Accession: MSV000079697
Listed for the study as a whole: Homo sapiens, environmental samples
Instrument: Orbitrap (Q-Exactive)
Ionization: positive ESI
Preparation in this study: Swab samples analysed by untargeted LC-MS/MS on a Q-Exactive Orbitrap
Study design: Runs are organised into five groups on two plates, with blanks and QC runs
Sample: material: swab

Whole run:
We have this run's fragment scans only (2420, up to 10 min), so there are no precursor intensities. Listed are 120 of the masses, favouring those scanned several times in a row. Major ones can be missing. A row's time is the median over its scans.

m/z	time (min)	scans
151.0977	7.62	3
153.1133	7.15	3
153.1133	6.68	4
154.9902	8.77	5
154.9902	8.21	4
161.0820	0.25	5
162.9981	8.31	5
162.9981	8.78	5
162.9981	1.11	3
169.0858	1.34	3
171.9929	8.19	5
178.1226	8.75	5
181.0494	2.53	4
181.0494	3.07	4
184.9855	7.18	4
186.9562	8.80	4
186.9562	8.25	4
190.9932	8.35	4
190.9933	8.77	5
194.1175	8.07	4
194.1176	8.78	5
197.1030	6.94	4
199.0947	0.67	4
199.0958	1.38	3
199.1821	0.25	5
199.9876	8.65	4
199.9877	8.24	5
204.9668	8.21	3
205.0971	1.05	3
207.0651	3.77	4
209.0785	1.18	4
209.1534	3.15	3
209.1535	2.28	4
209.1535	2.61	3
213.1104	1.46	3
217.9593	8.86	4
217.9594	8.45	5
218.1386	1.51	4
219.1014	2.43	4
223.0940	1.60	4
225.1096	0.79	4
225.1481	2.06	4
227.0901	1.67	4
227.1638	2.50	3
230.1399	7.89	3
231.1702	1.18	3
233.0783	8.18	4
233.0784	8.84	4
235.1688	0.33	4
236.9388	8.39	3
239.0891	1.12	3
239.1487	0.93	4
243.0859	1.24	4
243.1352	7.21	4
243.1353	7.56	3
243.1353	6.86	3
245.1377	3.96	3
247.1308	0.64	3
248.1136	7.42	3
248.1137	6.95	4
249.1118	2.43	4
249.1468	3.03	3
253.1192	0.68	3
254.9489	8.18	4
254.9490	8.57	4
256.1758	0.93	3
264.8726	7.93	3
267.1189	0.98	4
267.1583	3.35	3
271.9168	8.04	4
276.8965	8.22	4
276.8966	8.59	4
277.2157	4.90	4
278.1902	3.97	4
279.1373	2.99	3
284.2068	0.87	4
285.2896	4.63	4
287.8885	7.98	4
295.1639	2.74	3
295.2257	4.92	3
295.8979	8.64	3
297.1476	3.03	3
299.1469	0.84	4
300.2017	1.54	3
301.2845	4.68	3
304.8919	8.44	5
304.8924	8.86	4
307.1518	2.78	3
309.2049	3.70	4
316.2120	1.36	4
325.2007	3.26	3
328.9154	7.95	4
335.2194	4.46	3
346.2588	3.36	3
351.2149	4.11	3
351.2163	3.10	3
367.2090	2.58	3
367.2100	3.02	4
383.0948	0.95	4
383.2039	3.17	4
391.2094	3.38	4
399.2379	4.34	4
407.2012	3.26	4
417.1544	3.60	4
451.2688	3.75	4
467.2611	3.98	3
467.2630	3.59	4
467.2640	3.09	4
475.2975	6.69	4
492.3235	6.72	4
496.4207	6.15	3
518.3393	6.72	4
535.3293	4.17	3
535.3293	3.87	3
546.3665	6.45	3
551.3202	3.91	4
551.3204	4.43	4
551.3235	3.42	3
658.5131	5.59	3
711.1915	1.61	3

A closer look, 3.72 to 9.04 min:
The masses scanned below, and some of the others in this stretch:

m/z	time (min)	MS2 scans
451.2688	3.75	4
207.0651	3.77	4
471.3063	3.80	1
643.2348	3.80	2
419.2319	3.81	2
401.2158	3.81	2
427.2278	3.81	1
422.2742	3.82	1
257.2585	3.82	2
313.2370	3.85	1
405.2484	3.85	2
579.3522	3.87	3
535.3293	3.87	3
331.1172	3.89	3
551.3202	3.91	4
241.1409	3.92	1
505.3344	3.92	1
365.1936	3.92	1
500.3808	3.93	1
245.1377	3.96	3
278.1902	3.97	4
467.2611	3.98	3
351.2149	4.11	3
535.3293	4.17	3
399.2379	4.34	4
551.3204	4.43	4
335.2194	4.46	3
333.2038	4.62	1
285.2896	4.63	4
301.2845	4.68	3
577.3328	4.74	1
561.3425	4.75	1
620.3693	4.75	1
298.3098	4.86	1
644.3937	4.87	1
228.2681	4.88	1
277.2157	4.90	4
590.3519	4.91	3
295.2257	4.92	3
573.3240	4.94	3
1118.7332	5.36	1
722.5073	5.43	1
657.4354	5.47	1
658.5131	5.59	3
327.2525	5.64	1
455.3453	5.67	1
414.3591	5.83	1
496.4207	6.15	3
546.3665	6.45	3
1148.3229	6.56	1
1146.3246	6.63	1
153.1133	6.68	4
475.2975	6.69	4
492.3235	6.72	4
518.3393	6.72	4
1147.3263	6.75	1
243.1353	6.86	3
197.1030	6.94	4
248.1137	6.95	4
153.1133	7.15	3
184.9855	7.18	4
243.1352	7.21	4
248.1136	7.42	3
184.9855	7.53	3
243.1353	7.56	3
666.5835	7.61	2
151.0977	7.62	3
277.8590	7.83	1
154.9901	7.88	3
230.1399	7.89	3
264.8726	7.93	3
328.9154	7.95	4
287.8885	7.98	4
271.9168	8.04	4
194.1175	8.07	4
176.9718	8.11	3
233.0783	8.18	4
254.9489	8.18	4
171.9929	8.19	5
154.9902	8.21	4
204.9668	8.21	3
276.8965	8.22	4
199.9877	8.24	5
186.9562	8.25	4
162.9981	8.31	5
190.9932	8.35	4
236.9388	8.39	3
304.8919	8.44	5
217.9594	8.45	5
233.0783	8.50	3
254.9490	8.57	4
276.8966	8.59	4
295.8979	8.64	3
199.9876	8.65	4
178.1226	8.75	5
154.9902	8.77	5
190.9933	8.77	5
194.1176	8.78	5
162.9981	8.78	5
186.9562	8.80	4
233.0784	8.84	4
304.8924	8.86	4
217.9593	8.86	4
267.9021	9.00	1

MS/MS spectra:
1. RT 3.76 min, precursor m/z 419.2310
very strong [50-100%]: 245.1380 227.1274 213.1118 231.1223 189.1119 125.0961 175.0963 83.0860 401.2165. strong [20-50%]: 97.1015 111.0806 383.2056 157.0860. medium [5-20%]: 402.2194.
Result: Small ions: 157.0860 C8H13O3+, 125.0961 C8H13O+, 111.0806 C7H11O+, 97.1015 C7H13+, 83.0860 C6H11+.

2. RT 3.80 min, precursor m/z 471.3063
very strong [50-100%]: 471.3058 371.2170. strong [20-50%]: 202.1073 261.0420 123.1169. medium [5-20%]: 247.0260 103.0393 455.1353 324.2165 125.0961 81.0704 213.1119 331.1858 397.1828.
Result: Tentative composition C24H43N2O7+. A better scan would help confirm this. Confidence 0.76.
Assigned peaks:
  471.3058: precursor
  371.2170: C18H31N2O6+ (loss of C6H12O)
  331.1858: C15H27N2O6+ (loss of C9H16O)
  324.2165: C18H30NO4+ (loss of C6H13NO3)
  213.1119: C11H17O4+
  202.1073: C9H16NO4+
  125.0961: C8H13O+
  123.1169: C9H15+
  103.0393: C4H7O3+
  81.0704: C6H9+

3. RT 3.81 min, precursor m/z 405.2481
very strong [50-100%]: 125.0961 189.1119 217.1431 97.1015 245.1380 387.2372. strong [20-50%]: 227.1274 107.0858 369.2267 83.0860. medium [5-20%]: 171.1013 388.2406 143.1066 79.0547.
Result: Tentative composition C20H37O8+.
Assigned peaks:
  387.2372: C20H35O7+ (loss of H2O)
  369.2267: C20H33O6+ (loss of 2 H2O)
  245.1380: C12H21O5+ (loss of C8H16O3)
  227.1274: C12H19O4+ (loss of C8H18O4)
  217.1431: C11H21O4+ (loss of C9H16O4)
  189.1119: C9H17O4+
  171.1013: C9H15O3+
  143.1066: C8H15O2+
  125.0961: C8H13O+
  107.0858: C8H11+
  97.1015: C7H13+
  83.0860: C6H11+
  79.0547: C6H7+

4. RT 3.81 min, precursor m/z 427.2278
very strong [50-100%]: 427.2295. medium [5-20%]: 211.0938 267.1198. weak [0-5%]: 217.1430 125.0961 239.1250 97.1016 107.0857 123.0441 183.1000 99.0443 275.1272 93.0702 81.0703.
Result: Tentative composition C20H36NaO8+.
Assigned peaks:
  427.2295: precursor
  267.1198: C12H20NaO5+ (loss of C8H16O3)
  239.1250: C11H20NaO4+ (loss of C9H16O4)
  217.1430: C11H21O4+
  211.0938: C9H16NaO4+
  183.1000: C8H16NaO3+
  125.0961: C8H13O+
  123.0441: C7H7O2+
  107.0857: C8H11+
  99.0443: C5H7O2+
  97.1016: C7H13+
  93.0702: C7H9+
  81.0703: C6H9+

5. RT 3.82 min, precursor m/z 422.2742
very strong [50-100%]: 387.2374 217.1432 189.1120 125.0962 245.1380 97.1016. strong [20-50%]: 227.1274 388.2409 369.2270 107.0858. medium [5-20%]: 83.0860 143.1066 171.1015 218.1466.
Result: Tentative composition C20H40NO8+.
Assigned peaks:
  387.2374: C20H35O7+ (loss of H2O + NH3)
  369.2270: C20H33O6+ (loss of 2 H2O + NH3)
  245.1380: C12H21O5+ (loss of C8H19NO3)
  227.1274: C12H19O4+
  217.1432: C11H21O4+
  189.1120: C9H17O4+
  171.1015: C9H15O3+
  143.1066: C8H15O2+
  125.0962: C8H13O+
  107.0858: C8H11+
  97.1016: C7H13+
  83.0860: C6H11+

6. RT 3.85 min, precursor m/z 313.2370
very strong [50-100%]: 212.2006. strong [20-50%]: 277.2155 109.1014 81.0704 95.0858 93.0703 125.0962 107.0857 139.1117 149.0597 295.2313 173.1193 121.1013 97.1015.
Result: Ion C18H33O4+, likely [M+H]+ of C18H32O4; structure open. Confidence 0.76.
Assigned peaks:
  277.2155: C18H29O2+ (loss of 2 H2O)
  149.0597: C9H9O2+
  139.1117: C9H15O+ (loss of C9H18O3)
  125.0962: C8H13O+ (loss of C10H20O3)
  121.1013: C9H13+ (loss of C9H20O4)
  109.1014: C8H13+
  107.0857: C8H11+
  97.1015: C7H13+
  95.0858: C7H11+
  93.0703: C7H9+
  81.0704: C6H9+

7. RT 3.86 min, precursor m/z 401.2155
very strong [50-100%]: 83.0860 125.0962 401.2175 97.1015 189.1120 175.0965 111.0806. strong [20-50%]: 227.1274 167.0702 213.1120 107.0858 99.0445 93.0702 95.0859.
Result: [M+H]+ of C20H32O8; a weak lead is (AA-BD)2 cylic, O=C1CCCCC(=O)OCCCCOC(=O)CCCCC(=O)OCCCCO1 or something close to it. A better scan would help confirm this. Confidence 0.53.
Assigned peaks:
  401.2175: precursor
  227.1274: C12H19O4+ (loss of C8H14O4)
  213.1120: C11H17O4+ (loss of C9H16O4)
  189.1120: C9H17O4+
  175.0965: C8H15O4+
  167.0702: C9H11O3+
  125.0962: C8H13O+
  111.0806: C7H11O+
  107.0858: C8H11+
  99.0445: C5H7O2+
  97.1015: C7H13+
  95.0859: C7H11+
  93.0702: C7H9+
  83.0860: C6H11+
Possible structures (probability):
  (AA-BD)2 cylic, O=C1CCCCC(=O)OCCCCOC(=O)CCCCC(=O)OCCCCO1 as [M+H]+ (40%)
  (AA-BD)2 linear, O=C(O)CCCCC(=O)OCCCCOC(=O)CCCCC(=O)OCCCCO as [M+H-H2O]+ (3%)
  other (57%)

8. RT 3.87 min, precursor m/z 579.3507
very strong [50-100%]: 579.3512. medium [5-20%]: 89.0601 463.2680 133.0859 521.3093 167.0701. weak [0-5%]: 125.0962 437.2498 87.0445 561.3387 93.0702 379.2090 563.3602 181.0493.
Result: Tentative composition C32H51O9+. A better scan would help confirm this. Confidence 0.77.
Assigned peaks:
  579.3512: precursor
  521.3093: C29H45O8+ (loss of C3H6O)
  463.2680: C26H39O7+ (loss of C6H12O2)
  181.0493: C9H9O4+
  167.0701: C9H11O3+
  125.0962: C8H13O+
  93.0702: C7H9+
  87.0445: C4H7O2+

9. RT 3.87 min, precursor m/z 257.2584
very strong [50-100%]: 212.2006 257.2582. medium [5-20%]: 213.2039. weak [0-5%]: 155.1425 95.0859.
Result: Likely N-[3-(dimethylamino)propyl]decanamide, CCCCCCCCCC(=O)NCCCN(C)C (C15H32N2O, [M+H]+). Confidence 0.79.
Assigned peaks:
  257.2582: precursor
  212.2006: C13H26NO+ (loss of C2H7N)
Possible structures for C15H32N2O [M+H]+ (probability):
  N-[3-(dimethylamino)propyl]decanamide, CCCCCCCCCC(=O)NCCCN(C)C (79%)
  other (21%)

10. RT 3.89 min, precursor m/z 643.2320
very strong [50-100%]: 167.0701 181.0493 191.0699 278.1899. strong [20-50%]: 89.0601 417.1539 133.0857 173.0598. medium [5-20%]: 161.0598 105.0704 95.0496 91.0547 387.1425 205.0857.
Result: Candidate ion formulas, none certain: C40H35O8+ 0.41. Small ions: 133.0857 C6H13O3+, 105.0704 C8H9+, 95.0496 C6H7O+, 91.0547 C7H7+, 89.0601 C4H9O2+. Often a marker: 133.0857 (polyethylene glycol unit), 89.0601 (polyethylene glycol unit); isomers are possible.

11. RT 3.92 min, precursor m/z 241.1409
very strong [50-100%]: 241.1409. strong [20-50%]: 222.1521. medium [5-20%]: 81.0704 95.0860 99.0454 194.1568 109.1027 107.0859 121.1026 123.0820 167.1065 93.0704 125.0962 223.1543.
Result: Composition C11H22NaO4+; not identified further. This ion alone may not settle the call.

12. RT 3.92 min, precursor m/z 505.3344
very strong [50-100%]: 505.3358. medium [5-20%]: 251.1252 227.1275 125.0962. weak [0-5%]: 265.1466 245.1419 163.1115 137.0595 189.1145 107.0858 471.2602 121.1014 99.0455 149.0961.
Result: [M+Na]+ of C24H50O9; a weak lead is PPG (8), CC(O)COC(C)COC(C)COC(C)COC(C)COC(C)COC(C)COC(C)CO or something close to it. This ion alone may not settle the call. Confidence 0.51.
Assigned peaks:
  505.3358: precursor
  227.1275: C12H19O4+
  163.1115: C11H15O+
  149.0961: C10H13O+
  137.0595: C8H9O2+
  125.0962: C8H13O+
  121.1014: C9H13+
  107.0858: C8H11+

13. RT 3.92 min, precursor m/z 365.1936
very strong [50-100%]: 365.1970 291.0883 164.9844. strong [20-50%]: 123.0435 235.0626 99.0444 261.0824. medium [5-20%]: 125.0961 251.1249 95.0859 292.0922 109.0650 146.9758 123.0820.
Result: Tentative composition C20H29O6+. A better scan would help confirm this.

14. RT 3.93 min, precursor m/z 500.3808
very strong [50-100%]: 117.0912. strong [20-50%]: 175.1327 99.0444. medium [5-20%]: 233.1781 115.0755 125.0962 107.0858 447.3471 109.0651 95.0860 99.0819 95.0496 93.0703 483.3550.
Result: Comes out with scan 12, and the two masses fit one molecule, C24H50O9, as [M+Na]+ there and [M+NH4]+ here. [M+NH4]+ of C24H50O9; a weak lead is PPG (8), CC(O)COC(C)COC(C)COC(C)COC(C)COC(C)COC(C)COC(C)CO or something close to it. Confidence 0.57.
Assigned peaks:
  233.1781: C15H23NO+•
  175.1327: C9H19O3+
  125.0962: C8H13O+
  117.0912: C6H13O2+
  115.0755: C6H11O2+
  109.0651: C7H9O+
  107.0858: C8H11+
  99.0444: C5H7O2+
  95.0860: C7H11+
  95.0496: C6H7O+
  93.0703: C7H9+
Possible structures for C24H50O9 [M+NH4]+ (probability):
  PPG (8), CC(O)COC(C)COC(C)COC(C)COC(C)COC(C)COC(C)COC(C)CO (22%)
  CC(O)COC(C)COC(C)COC(C)COCC(C)OCC(C)OCC(C)OCC(C)O (4%)
  OCCCOCCCOCCCOCCCOCCCOCCCOCCCOCCCO (3%)
  other (71%)

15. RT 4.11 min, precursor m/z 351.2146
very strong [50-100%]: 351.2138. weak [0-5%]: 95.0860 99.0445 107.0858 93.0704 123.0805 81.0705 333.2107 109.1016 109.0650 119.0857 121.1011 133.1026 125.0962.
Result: Composition C18H32NaO5+; not identified further. This ion alone may not settle the call. Confidence 0.97.
Assigned peaks:
  351.2138: precursor
  125.0962: C8H13O+
  123.0805: C8H11O+
  121.1011: C9H13+
  119.0857: C9H11+
  109.1016: C8H13+
  109.0650: C7H9O+
  107.0858: C8H11+
  99.0445: C5H7O2+
  95.0860: C7H11+
  93.0704: C7H9+
  81.0705: C6H9+

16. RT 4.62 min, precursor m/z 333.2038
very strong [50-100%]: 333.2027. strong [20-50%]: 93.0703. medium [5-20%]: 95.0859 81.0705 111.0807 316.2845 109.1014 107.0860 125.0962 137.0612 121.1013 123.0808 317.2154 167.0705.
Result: Composition C18H30NaO4+; not identified further. This ion alone may not settle the call. Confidence 0.97.
Assigned peaks:
  333.2027: precursor
  167.0705: C9H11O3+ (loss of C9H19NaO)
  125.0962: C8H13O+
  123.0808: C8H11O+
  121.1013: C9H13+
  111.0807: C7H11O+
  109.1014: C8H13+
  107.0860: C8H11+
  95.0859: C7H11+
  93.0703: C7H9+
  81.0705: C6H9+

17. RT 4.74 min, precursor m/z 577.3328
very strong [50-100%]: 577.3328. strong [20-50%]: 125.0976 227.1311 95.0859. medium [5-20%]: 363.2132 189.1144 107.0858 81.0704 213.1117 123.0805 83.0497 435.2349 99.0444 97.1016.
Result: Tentative composition C30H50NaO9+. This ion alone may not settle the call. Confidence 0.51.
Assigned peaks:
  577.3328: precursor
  435.2349: C22H36NaO7+ (loss of C8H14O2)
  363.2132: C19H32NaO5+
  213.1117: C11H17O4+
  123.0805: C8H11O+
  107.0858: C8H11+
  99.0444: C5H7O2+
  97.1016: C7H13+
  95.0859: C7H11+
  83.0497: C5H7O+
  81.0704: C6H9+

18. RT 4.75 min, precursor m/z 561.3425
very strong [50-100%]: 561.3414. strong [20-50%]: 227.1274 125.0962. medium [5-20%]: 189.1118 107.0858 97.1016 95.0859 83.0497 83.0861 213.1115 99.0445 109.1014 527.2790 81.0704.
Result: Tentative composition C32H49O8+. This ion alone may not settle the call. Confidence 0.57.
Assigned peaks:
  561.3414: precursor
  227.1274: C12H19O4+
  213.1115: C11H17O4+
  189.1118: C9H17O4+
  125.0962: C8H13O+
  109.1014: C8H13+
  107.0858: C8H11+
  99.0445: C5H7O2+
  97.1016: C7H13+
  95.0859: C7H11+
  83.0861: C6H11+
  83.0497: C5H7O+
  81.0704: C6H9+

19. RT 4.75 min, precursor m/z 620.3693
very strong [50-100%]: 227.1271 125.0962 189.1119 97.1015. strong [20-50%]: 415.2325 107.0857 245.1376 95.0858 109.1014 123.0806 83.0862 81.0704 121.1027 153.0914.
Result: Tentative composition C36H50N3O6+. This ion alone may not settle the call. Confidence 0.51.
Assigned peaks:
  245.1376: C12H21O5+
  227.1271: C12H19O4+
  189.1119: C9H17O4+
  153.0914: C9H13O2+
  125.0962: C8H13O+
  123.0806: C8H11O+
  109.1014: C8H13+
  107.0857: C8H11+
  97.1015: C7H13+
  95.0858: C7H11+
  83.0862: C6H11+
  81.0704: C6H9+

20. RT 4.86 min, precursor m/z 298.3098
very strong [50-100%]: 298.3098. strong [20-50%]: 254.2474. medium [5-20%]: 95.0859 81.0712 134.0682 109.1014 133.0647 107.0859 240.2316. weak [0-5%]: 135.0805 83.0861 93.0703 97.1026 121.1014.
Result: Composition C19H40NO+; not identified further. Confidence 0.98.
Assigned peaks:
  298.3098: precursor
  254.2474: C16H32NO+ (loss of C3H8)
  240.2316: C15H30NO+ (loss of C4H10)
  121.1014: C9H13+
  109.1014: C8H13+
  107.0859: C8H11+
  95.0859: C7H11+
  93.0703: C7H9+
  83.0861: C6H11+

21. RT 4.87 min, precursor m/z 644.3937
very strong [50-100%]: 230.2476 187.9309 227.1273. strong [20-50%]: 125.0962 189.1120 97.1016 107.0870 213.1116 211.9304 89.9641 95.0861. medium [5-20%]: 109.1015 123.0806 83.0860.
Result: Small ions: 125.0962 C8H13O+, 123.0806 C8H11O+, 109.1015 C8H13+, 97.1016 C7H13+, 95.0861 C7H11+, 83.0860 C6H11+.

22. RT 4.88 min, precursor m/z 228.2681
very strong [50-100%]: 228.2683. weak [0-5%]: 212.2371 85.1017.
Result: Composition C15H34N+; not identified further. Confidence 1.00.
Assigned peaks:
  228.2683: precursor
  212.2371: C14H30N+ (loss of CH4)
  85.1017: C6H13+ (loss of C9H21N)

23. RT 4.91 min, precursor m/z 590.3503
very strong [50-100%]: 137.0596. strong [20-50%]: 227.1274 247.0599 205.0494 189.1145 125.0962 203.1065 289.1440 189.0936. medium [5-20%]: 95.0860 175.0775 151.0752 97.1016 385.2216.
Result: Composition C29H52NO11+; not identified further. Confidence 0.93.
Assigned peaks:
  385.2216: C20H33O7+
  289.1440: C17H21O4+
  247.0599: C13H11O5+
  227.1274: C12H19O4+
  205.0494: C11H9O4+
  203.1065: C13H15O2+
  189.1145: C12H15NO+•
  151.0752: C9H11O2+
  137.0596: C8H9O2+
  125.0962: C8H13O+
  97.1016: C7H13+
  95.0860: C7H11+

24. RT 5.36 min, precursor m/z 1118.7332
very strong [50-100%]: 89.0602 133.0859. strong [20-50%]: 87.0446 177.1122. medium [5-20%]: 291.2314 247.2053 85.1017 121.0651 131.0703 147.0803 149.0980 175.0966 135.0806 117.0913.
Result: Small ions: 135.0806 C9H11O+, 133.0859 C6H13O3+, 131.0703 C6H11O3+, 121.0651 C8H9O+, 117.0913 C6H13O2+, 89.0602 C4H9O2+, 87.0446 C4H7O2+, 85.1017 C6H13+. Often a marker: 133.0859 (polyethylene glycol unit), 89.0602 (polyethylene glycol unit); isomers are possible.

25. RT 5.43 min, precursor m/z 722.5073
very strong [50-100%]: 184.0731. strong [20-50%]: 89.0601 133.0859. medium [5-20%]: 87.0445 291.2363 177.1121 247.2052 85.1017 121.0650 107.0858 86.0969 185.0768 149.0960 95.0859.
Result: The ion is best explained as C41H73NO7P+.
Assigned peaks:
  247.2052: C17H27O+
  184.0731: C5H15NO4P+
  149.0960: C10H13O+
  121.0650: C8H9O+
  107.0858: C8H11+
  95.0859: C7H11+
  87.0445: C4H7O2+
  86.0969: C5H12N+
  85.1017: C6H13+

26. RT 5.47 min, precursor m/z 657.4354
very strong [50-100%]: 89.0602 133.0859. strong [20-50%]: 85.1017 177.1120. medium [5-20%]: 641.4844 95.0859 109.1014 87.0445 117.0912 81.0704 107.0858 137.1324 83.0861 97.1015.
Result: Level 4: C39H60O8 | [M+H]+.
Assigned peaks:
  137.1324: C10H17+
  117.0912: C6H13O2+
  109.1014: C8H13+
  107.0858: C8H11+
  97.1015: C7H13+
  95.0859: C7H11+
  87.0445: C4H7O2+
  85.1017: C6H13+
  83.0861: C6H11+
  81.0704: C6H9+

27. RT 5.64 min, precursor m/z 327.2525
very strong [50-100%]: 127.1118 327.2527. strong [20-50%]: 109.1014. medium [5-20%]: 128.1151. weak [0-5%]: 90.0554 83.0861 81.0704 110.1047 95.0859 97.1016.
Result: Composition C19H35O4+; not identified further. Confidence 1.00.
Assigned peaks:
  327.2527: precursor
  127.1118: C8H15O+
  109.1014: C8H13+

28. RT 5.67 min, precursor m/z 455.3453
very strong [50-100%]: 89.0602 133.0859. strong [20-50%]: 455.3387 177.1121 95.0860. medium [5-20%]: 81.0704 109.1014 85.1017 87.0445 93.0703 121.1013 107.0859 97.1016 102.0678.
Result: Small ions: 133.0859 C6H13O3+, 121.1013 C9H13+, 109.1014 C8H13+, 107.0859 C8H11+, 97.1016 C7H13+, 95.0860 C7H11+, 93.0703 C7H9+, 89.0602 C4H9O2+, 87.0445 C4H7O2+, 85.1017 C6H13+, 81.0704 C6H9+. Often a marker: 133.0859 (polyethylene glycol unit), 89.0602 (polyethylene glycol unit); isomers are possible.

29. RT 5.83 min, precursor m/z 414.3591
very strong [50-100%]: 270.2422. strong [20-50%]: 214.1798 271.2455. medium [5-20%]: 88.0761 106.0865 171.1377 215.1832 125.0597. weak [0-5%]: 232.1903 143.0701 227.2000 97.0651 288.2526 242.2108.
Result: Composition C24H48NO4+; not identified further. Confidence 0.99. Likely class: Fatty Acyls.
Assigned peaks:
  270.2422: C16H32NO2+ (loss of C8H16O2)
  232.1903: C12H26NO3+ (loss of C12H22O)
  214.1798: C12H24NO2+
  171.1377: C10H19O2+
  143.0701: C7H11O3+
  125.0597: C7H9O2+
  106.0865: C4H12NO2+
  88.0761: C4H10NO+

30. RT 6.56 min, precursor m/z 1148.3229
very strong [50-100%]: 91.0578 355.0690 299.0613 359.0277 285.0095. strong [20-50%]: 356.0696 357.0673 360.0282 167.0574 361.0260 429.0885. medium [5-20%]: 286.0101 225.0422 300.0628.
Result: Likely siloxane background ion. Confidence 0.95.

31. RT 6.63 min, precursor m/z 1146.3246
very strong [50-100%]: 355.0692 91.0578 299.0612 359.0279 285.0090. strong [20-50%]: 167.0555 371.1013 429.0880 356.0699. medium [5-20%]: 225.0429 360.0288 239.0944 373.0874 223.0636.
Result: Likely siloxane background ion. Confidence 0.95.

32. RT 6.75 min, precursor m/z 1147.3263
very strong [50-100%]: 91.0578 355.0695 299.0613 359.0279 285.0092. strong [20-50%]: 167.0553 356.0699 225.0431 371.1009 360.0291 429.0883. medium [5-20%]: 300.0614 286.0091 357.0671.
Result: Likely siloxane background ion. Confidence 0.95.

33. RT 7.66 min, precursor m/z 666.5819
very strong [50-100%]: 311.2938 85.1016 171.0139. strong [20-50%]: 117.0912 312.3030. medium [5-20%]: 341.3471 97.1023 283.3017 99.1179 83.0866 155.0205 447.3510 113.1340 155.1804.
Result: Small ions: 117.0912 C6H13O2+, 85.1016 C6H13+.

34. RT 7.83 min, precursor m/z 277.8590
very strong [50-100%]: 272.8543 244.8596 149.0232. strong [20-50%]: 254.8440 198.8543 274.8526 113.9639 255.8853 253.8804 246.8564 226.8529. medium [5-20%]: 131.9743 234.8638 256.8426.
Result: Likely inorganic or metal-containing ion. Confidence 0.80.

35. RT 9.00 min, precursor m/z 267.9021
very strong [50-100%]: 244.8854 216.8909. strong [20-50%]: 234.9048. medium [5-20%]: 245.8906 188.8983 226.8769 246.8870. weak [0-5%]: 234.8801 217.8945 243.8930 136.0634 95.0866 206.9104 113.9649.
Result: Likely inorganic or metal-containing ion. Confidence 0.80.

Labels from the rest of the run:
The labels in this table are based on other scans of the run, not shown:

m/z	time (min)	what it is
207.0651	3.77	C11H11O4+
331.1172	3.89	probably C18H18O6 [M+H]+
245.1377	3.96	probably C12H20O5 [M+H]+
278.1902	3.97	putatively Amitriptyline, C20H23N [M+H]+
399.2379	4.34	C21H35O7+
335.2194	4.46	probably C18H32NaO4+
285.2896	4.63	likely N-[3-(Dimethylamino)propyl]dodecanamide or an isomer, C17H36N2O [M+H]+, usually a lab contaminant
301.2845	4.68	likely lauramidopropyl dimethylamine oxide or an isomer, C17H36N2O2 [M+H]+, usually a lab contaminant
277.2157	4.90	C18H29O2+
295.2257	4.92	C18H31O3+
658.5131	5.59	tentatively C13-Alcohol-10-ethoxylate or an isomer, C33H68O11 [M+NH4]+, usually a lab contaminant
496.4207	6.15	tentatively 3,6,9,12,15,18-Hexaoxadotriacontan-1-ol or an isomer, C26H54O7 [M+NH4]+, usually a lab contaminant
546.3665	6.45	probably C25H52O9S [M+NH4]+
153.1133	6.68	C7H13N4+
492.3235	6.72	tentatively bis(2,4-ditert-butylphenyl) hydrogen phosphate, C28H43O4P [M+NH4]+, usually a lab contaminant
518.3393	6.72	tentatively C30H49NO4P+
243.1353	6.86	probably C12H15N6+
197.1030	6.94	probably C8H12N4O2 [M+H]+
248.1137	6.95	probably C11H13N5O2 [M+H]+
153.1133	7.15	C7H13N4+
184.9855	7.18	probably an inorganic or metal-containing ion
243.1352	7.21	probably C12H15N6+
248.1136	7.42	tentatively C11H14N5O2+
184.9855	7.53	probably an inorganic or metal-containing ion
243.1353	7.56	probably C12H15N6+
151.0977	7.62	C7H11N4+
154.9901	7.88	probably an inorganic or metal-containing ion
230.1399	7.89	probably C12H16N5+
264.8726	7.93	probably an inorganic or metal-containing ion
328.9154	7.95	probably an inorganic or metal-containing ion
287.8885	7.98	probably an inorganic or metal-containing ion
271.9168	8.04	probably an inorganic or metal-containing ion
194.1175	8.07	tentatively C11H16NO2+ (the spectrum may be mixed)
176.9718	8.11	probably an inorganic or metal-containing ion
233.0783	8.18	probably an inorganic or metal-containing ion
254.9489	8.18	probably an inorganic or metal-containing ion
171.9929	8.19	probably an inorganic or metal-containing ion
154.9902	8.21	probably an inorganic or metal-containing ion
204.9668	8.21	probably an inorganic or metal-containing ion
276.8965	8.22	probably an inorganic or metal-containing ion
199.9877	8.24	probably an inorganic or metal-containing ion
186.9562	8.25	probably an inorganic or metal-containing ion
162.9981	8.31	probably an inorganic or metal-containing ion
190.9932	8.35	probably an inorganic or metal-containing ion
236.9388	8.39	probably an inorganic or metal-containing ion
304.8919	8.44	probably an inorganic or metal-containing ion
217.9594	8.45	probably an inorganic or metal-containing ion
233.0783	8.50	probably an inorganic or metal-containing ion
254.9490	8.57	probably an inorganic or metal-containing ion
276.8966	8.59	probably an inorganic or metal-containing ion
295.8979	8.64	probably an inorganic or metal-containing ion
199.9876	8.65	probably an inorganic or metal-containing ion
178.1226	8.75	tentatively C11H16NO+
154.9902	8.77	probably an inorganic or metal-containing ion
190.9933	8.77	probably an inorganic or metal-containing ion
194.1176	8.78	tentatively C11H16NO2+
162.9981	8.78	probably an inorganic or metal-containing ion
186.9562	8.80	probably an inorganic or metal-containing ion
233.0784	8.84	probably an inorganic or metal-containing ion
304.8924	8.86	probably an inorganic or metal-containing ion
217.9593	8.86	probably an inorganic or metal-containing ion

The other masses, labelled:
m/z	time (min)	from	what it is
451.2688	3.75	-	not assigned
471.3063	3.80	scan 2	tentatively C24H43N2O7+
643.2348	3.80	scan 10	not assigned
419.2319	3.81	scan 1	not assigned
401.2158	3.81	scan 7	tentatively (AA-BD)2 cylic or an isomer, C20H32O8 [M+H]+, usually a lab contaminant
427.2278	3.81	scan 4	tentatively C20H36NaO8+
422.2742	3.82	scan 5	tentatively C20H40NO8+
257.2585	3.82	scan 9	likely N-[3-(dimethylamino)propyl]decanamide, C15H32N2O [M+H]+, usually a lab contaminant
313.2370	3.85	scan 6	probably C18H32O4 [M+H]+
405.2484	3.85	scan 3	tentatively C20H37O8+
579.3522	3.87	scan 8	tentatively C32H51O9+
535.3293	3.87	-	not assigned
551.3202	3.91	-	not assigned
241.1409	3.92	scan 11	probably C11H22NaO4+
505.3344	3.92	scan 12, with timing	probably [M+Na]+ of the molecule that gives 500.3808 (tentatively PPG (8) or an isomer), usually a lab contaminant
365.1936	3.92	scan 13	tentatively C20H29O6+
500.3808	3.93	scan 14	tentatively PPG (8) or an isomer, C24H50O9 [M+NH4]+, usually a lab contaminant
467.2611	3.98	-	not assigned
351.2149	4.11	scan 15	probably C18H32NaO5+
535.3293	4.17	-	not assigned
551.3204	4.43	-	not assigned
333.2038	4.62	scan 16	probably C18H30NaO4+
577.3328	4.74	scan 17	tentatively C30H50NaO9+
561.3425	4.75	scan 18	tentatively C32H49O8+
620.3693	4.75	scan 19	tentatively C36H50N3O6+
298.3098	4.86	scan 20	C19H40NO+
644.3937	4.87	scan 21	not assigned
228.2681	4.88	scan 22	C15H34N+
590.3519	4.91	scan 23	C29H52NO11+
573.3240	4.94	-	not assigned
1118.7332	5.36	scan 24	not assigned
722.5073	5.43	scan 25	C41H73NO7P+
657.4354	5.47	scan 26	probably C39H60O8 [M+H]+
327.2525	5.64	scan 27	C19H35O4+
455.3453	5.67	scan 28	not assigned
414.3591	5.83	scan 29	C24H48NO4+
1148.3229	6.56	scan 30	probably a siloxane background ion
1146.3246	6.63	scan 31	probably a siloxane background ion
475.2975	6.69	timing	probably [M+H]+ of the molecule that gives 492.3235 (C28H43O4P), usually a lab contaminant
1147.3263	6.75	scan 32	probably a siloxane background ion
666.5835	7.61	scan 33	not assigned
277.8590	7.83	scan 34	probably an inorganic or metal-containing ion
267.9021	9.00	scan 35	probably an inorganic or metal-containing ion

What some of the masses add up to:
- At 3.93 min, 2 masses probably come from one molecule, tentatively PPG (8) or an isomer (C24H50O9), usually a lab contaminant: 500.3808 [M+NH4]+ and 505.3344 [M+Na]+.
- At 6.72 min, 2 masses probably come from one molecule, tentatively bis(2,4-ditert-butylphenyl) hydrogen phosphate (C28H43O4P), usually a lab contaminant: 492.3235 [M+NH4]+ and 475.2975 [M+H]+.